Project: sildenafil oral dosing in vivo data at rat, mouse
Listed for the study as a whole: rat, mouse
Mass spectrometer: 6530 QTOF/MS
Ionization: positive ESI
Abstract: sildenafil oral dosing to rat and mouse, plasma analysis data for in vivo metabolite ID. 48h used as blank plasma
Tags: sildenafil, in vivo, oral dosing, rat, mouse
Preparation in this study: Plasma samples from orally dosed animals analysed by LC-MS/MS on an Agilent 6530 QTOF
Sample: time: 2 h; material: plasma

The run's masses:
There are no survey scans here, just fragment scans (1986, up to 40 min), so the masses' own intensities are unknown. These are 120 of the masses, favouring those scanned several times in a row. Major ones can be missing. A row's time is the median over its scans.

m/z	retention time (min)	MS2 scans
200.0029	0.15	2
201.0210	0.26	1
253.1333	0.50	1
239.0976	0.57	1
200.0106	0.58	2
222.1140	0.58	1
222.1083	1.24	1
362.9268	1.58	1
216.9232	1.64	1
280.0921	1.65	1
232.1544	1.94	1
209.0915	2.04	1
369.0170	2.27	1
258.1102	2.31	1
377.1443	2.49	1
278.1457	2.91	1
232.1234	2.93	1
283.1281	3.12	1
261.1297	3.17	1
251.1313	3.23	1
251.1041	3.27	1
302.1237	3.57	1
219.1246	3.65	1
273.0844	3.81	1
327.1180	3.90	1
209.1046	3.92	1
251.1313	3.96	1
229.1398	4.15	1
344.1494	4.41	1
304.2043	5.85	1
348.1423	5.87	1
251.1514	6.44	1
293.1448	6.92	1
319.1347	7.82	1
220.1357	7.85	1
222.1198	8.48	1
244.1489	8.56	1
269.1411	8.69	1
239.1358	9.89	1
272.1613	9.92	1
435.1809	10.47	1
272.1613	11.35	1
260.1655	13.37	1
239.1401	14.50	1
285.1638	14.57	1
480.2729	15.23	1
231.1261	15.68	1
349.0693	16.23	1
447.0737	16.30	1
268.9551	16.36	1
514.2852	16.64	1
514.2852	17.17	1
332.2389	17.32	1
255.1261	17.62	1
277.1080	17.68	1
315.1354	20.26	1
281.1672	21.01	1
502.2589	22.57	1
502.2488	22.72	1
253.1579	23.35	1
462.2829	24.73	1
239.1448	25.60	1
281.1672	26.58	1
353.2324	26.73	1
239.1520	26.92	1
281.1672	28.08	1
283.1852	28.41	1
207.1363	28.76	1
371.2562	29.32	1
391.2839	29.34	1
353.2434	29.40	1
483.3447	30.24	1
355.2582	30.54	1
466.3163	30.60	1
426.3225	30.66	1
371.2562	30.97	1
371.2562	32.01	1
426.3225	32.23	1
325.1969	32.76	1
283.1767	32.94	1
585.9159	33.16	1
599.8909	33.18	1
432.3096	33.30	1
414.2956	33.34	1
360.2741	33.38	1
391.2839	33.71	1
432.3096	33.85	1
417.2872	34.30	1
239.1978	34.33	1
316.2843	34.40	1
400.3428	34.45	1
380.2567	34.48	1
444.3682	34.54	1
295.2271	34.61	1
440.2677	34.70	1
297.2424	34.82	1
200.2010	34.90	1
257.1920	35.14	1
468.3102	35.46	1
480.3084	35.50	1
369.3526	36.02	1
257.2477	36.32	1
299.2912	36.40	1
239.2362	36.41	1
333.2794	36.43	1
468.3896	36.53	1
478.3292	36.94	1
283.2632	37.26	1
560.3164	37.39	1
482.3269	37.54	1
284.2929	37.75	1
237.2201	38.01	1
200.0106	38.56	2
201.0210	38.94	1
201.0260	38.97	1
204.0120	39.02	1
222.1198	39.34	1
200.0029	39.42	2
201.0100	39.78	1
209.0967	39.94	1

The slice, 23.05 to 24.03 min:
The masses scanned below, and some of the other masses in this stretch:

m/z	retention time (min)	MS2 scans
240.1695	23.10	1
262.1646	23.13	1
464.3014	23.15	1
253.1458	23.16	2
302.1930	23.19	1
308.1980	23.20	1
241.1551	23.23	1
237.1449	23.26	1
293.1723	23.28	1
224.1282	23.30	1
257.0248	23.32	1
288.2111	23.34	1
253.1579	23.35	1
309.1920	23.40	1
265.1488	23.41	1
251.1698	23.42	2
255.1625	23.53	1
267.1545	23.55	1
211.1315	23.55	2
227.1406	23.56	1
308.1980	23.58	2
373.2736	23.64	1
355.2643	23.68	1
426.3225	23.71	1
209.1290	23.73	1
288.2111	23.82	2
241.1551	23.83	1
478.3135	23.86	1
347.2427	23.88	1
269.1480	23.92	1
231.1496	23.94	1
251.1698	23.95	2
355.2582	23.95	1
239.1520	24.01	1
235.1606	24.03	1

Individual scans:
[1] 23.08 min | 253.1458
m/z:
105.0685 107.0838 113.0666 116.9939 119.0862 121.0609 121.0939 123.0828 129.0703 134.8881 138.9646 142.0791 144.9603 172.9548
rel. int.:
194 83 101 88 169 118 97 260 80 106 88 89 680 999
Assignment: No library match. No formula scored well.

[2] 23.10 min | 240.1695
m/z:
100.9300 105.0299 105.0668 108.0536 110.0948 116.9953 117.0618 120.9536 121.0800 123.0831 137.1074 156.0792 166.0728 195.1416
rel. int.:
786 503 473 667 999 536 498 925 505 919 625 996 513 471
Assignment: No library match. No formula scored well. Small ions: 137.1074 C8H13N2+.

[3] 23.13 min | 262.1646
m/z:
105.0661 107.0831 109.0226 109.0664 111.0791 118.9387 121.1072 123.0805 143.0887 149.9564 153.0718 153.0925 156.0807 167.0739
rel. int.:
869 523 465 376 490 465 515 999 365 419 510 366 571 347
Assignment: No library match. No formula scored well.

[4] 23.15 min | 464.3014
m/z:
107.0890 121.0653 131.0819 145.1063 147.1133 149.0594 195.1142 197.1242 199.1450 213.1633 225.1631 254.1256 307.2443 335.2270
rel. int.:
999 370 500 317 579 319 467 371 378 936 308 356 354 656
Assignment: Best ion formula, uncertain: C26H42NO6+. A better scan would help confirm this. Much of the strong signal is not assigned to this ion.

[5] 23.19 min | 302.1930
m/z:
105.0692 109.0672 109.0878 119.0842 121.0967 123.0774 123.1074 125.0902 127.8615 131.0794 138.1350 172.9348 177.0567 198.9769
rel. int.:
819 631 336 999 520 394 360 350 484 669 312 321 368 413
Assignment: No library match. No formula scored well.

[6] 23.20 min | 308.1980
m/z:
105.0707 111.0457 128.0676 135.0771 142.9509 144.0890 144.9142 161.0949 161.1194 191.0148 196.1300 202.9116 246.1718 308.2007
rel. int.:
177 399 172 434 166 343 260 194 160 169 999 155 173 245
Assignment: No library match. No formula scored well.

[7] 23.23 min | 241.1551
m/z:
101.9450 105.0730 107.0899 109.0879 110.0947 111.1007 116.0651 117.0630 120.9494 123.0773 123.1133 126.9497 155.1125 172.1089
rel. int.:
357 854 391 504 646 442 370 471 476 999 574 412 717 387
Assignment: Best ion formula, uncertain: C12H21N2O3+. A better scan would help confirm this. Much of the strong signal is not assigned to this ion.

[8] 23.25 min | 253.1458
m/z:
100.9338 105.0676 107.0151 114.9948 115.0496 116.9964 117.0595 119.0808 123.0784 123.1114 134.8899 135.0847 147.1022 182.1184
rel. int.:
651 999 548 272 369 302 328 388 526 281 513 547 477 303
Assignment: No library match. No formula scored well. Small ions: 147.1022 C7H15O3+.

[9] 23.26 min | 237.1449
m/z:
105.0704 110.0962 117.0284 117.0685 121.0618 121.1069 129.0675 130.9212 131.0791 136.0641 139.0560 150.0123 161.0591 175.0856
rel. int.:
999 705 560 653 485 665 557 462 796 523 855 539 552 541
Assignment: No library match. No formula scored well.

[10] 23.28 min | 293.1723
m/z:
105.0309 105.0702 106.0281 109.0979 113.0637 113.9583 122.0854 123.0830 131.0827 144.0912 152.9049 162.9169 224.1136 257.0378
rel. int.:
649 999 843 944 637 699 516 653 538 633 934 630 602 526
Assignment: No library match. No formula scored well.

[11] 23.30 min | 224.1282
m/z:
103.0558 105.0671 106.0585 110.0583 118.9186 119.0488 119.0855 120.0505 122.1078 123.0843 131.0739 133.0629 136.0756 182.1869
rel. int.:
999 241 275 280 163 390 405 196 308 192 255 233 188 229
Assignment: Ion formula C12H18NO3+; adduct and structure open. Much of the strong signal is not assigned to this ion.

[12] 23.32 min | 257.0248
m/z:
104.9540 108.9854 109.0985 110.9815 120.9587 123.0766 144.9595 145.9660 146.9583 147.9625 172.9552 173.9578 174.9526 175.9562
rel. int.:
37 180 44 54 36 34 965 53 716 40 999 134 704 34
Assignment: Likely inorganic or metal-containing ion.

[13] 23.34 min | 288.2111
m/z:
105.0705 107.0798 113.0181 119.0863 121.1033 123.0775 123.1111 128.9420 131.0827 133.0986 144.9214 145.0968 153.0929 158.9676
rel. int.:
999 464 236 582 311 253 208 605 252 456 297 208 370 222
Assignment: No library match. No formula scored well.

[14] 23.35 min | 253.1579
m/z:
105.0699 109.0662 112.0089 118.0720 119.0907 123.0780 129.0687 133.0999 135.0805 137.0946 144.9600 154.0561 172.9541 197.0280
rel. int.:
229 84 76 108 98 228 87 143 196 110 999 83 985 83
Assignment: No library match. No formula scored well. Small ions: 135.0805 C9H11O+, 105.0699 C8H9+.

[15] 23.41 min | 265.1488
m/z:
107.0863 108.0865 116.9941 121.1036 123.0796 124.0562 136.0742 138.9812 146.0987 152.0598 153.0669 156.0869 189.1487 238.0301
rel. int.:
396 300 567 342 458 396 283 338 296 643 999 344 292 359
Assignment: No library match. No formula scored well.

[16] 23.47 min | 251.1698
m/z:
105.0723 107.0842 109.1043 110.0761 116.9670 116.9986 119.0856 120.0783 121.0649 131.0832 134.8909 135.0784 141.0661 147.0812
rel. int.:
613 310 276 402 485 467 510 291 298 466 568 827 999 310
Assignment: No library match. No formula scored well.

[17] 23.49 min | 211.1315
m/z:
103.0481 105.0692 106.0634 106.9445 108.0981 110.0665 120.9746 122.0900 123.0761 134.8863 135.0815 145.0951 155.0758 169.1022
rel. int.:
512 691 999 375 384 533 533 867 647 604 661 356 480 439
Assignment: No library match. No formula scored well.

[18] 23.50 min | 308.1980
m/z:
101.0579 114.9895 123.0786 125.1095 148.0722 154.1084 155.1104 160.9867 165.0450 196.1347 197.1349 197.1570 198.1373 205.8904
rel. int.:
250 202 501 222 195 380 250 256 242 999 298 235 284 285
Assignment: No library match. No formula scored well.

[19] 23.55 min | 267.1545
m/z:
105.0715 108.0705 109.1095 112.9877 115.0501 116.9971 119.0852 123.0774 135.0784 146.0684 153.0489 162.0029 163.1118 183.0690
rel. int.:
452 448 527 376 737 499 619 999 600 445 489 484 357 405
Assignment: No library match. No formula scored well. Small ions: 163.1118 C11H15O+.

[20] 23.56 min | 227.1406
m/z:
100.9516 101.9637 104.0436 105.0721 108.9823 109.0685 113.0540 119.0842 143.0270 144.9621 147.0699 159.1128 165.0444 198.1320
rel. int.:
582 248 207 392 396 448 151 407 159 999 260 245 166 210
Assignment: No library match. No formula scored well. Small ions: 159.1128 C7H15N2O2+.

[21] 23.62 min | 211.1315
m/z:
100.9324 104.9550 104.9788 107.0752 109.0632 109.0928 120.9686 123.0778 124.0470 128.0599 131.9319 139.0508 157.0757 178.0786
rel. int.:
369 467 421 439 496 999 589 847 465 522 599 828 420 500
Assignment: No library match. No formula scored well. Small ions: 139.0508 C6H7N2O2+.

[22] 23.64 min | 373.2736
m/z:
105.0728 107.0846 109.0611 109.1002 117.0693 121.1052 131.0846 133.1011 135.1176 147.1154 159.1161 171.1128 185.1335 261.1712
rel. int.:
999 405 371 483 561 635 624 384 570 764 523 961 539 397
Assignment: Best ion formula, uncertain: C24H37O3+. Much of the strong signal is not assigned to this ion.

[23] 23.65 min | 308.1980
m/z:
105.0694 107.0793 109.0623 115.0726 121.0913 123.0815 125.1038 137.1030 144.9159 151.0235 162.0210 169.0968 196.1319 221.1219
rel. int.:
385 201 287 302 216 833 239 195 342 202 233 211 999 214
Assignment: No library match. No formula scored well.

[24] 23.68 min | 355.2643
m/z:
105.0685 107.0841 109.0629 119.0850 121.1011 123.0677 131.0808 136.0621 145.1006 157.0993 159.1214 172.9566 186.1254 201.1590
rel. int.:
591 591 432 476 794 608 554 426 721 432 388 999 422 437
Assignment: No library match. No formula scored well. Small ions: 136.0621 C5H6N5+, 121.1011 C9H13+.

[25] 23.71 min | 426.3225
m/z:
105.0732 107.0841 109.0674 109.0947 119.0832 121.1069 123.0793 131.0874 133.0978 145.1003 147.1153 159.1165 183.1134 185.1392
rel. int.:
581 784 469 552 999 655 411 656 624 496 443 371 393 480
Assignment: Best ion formula, uncertain: C24H44NO5+. A better scan would help confirm this. Much of the strong signal is not assigned to this ion.

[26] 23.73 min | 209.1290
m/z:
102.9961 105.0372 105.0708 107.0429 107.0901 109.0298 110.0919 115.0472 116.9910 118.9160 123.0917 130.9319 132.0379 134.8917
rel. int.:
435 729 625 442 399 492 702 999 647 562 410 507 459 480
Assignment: Best ion formula, uncertain: C11H17N2O2+. A better scan would help confirm this. Much of the strong signal is not assigned to this ion.

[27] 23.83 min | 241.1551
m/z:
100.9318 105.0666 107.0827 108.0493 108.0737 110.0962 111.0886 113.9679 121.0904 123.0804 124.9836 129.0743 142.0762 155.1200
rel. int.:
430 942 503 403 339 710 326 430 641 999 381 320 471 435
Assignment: Best ion formula, uncertain: C12H21N2O3+. A better scan would help confirm this. Much of the strong signal is not assigned to this ion.

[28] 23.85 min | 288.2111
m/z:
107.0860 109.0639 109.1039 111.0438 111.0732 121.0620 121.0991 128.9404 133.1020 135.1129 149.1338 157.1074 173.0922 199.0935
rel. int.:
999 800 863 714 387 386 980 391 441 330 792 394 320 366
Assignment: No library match. No formula scored well.

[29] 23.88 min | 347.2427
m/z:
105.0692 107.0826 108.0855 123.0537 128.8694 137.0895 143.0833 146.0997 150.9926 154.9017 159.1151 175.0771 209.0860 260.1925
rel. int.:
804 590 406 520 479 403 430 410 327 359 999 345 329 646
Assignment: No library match. No formula scored well.

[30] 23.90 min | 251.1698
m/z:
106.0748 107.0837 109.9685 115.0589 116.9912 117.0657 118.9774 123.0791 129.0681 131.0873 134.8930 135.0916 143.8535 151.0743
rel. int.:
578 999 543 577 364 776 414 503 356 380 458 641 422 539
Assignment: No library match. No formula scored well. Small ions: 117.0657 C4H9N2O2+.

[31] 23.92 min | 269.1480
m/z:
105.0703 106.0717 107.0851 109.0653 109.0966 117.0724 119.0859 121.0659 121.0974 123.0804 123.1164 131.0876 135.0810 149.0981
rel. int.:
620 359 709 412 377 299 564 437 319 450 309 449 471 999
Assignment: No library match. No formula scored well. Small ions: 121.0974 C4H13N2O2+, 119.0859 C9H11+, 105.0703 C8H9+.

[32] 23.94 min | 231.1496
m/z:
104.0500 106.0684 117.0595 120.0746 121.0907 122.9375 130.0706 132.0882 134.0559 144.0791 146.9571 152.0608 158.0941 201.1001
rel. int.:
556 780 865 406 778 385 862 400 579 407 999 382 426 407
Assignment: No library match. No formula scored well. Small ions: 104.0500 C7H6N+.

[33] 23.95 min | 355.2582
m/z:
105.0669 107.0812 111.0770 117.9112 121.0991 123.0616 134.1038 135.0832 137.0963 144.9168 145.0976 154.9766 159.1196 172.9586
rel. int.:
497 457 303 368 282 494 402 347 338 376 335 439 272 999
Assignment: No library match. No formula scored well. Small ions: 145.0976 C6H13N2O2+, 137.0963 C9H13O+, 107.0812 C3H11N2O2+.

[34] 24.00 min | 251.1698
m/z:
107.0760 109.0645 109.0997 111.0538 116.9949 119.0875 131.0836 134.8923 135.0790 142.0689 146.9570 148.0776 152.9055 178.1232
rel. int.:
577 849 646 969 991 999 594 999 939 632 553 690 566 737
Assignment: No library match. No formula scored well.

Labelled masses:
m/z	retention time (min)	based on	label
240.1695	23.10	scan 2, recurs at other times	not assigned (perhaps background, or a peak's tail)
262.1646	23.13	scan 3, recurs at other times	not assigned (perhaps background, or a peak's tail)
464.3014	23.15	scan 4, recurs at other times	tentatively C26H42NO6+ (the spectrum may be mixed) (perhaps background, or a peak's tail)
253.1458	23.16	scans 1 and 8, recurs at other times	not assigned (perhaps background, or a peak's tail)
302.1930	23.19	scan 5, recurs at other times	not assigned (perhaps background, or a peak's tail)
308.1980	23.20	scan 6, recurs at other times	not assigned (perhaps background, or a peak's tail)
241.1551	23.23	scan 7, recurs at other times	tentatively C12H21N2O3+ (the spectrum may be mixed) (perhaps background, or a peak's tail)
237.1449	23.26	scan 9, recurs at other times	not assigned (perhaps background, or a peak's tail)
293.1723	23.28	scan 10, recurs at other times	not assigned (perhaps background, or a peak's tail)
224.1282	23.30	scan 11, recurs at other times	probably C12H18NO3+ (the spectrum may be mixed) (perhaps background, or a peak's tail)
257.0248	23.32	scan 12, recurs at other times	probably an inorganic or metal-containing ion (perhaps background, or a peak's tail)
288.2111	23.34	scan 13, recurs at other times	not assigned (perhaps background, or a peak's tail)
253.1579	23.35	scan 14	not assigned
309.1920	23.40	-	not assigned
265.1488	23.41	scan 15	not assigned
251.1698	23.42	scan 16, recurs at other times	not assigned (perhaps background, or a peak's tail)
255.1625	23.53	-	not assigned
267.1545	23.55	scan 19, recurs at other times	not assigned (perhaps background, or a peak's tail)
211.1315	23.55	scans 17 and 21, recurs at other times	not assigned (perhaps background, or a peak's tail)
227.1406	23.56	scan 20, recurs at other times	not assigned (perhaps background, or a peak's tail)
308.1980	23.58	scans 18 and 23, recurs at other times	not assigned (perhaps background, or a peak's tail)
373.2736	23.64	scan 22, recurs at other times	tentatively C24H37O3+ (the spectrum may be mixed) (perhaps background, or a peak's tail)
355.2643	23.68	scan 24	not assigned
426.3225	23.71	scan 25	tentatively C24H44NO5+ (the spectrum may be mixed)
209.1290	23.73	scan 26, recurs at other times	tentatively C11H17N2O2+ (the spectrum may be mixed) (perhaps background, or a peak's tail)
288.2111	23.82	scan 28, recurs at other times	not assigned (perhaps background, or a peak's tail)
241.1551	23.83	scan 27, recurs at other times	tentatively C12H21N2O3+ (the spectrum may be mixed) (perhaps background, or a peak's tail)
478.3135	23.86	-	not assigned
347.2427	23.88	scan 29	not assigned
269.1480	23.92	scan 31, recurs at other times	not assigned (perhaps background, or a peak's tail)
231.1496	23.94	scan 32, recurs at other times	not assigned (perhaps background, or a peak's tail)
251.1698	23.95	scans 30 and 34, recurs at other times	not assigned (perhaps background, or a peak's tail)
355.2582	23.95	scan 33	not assigned
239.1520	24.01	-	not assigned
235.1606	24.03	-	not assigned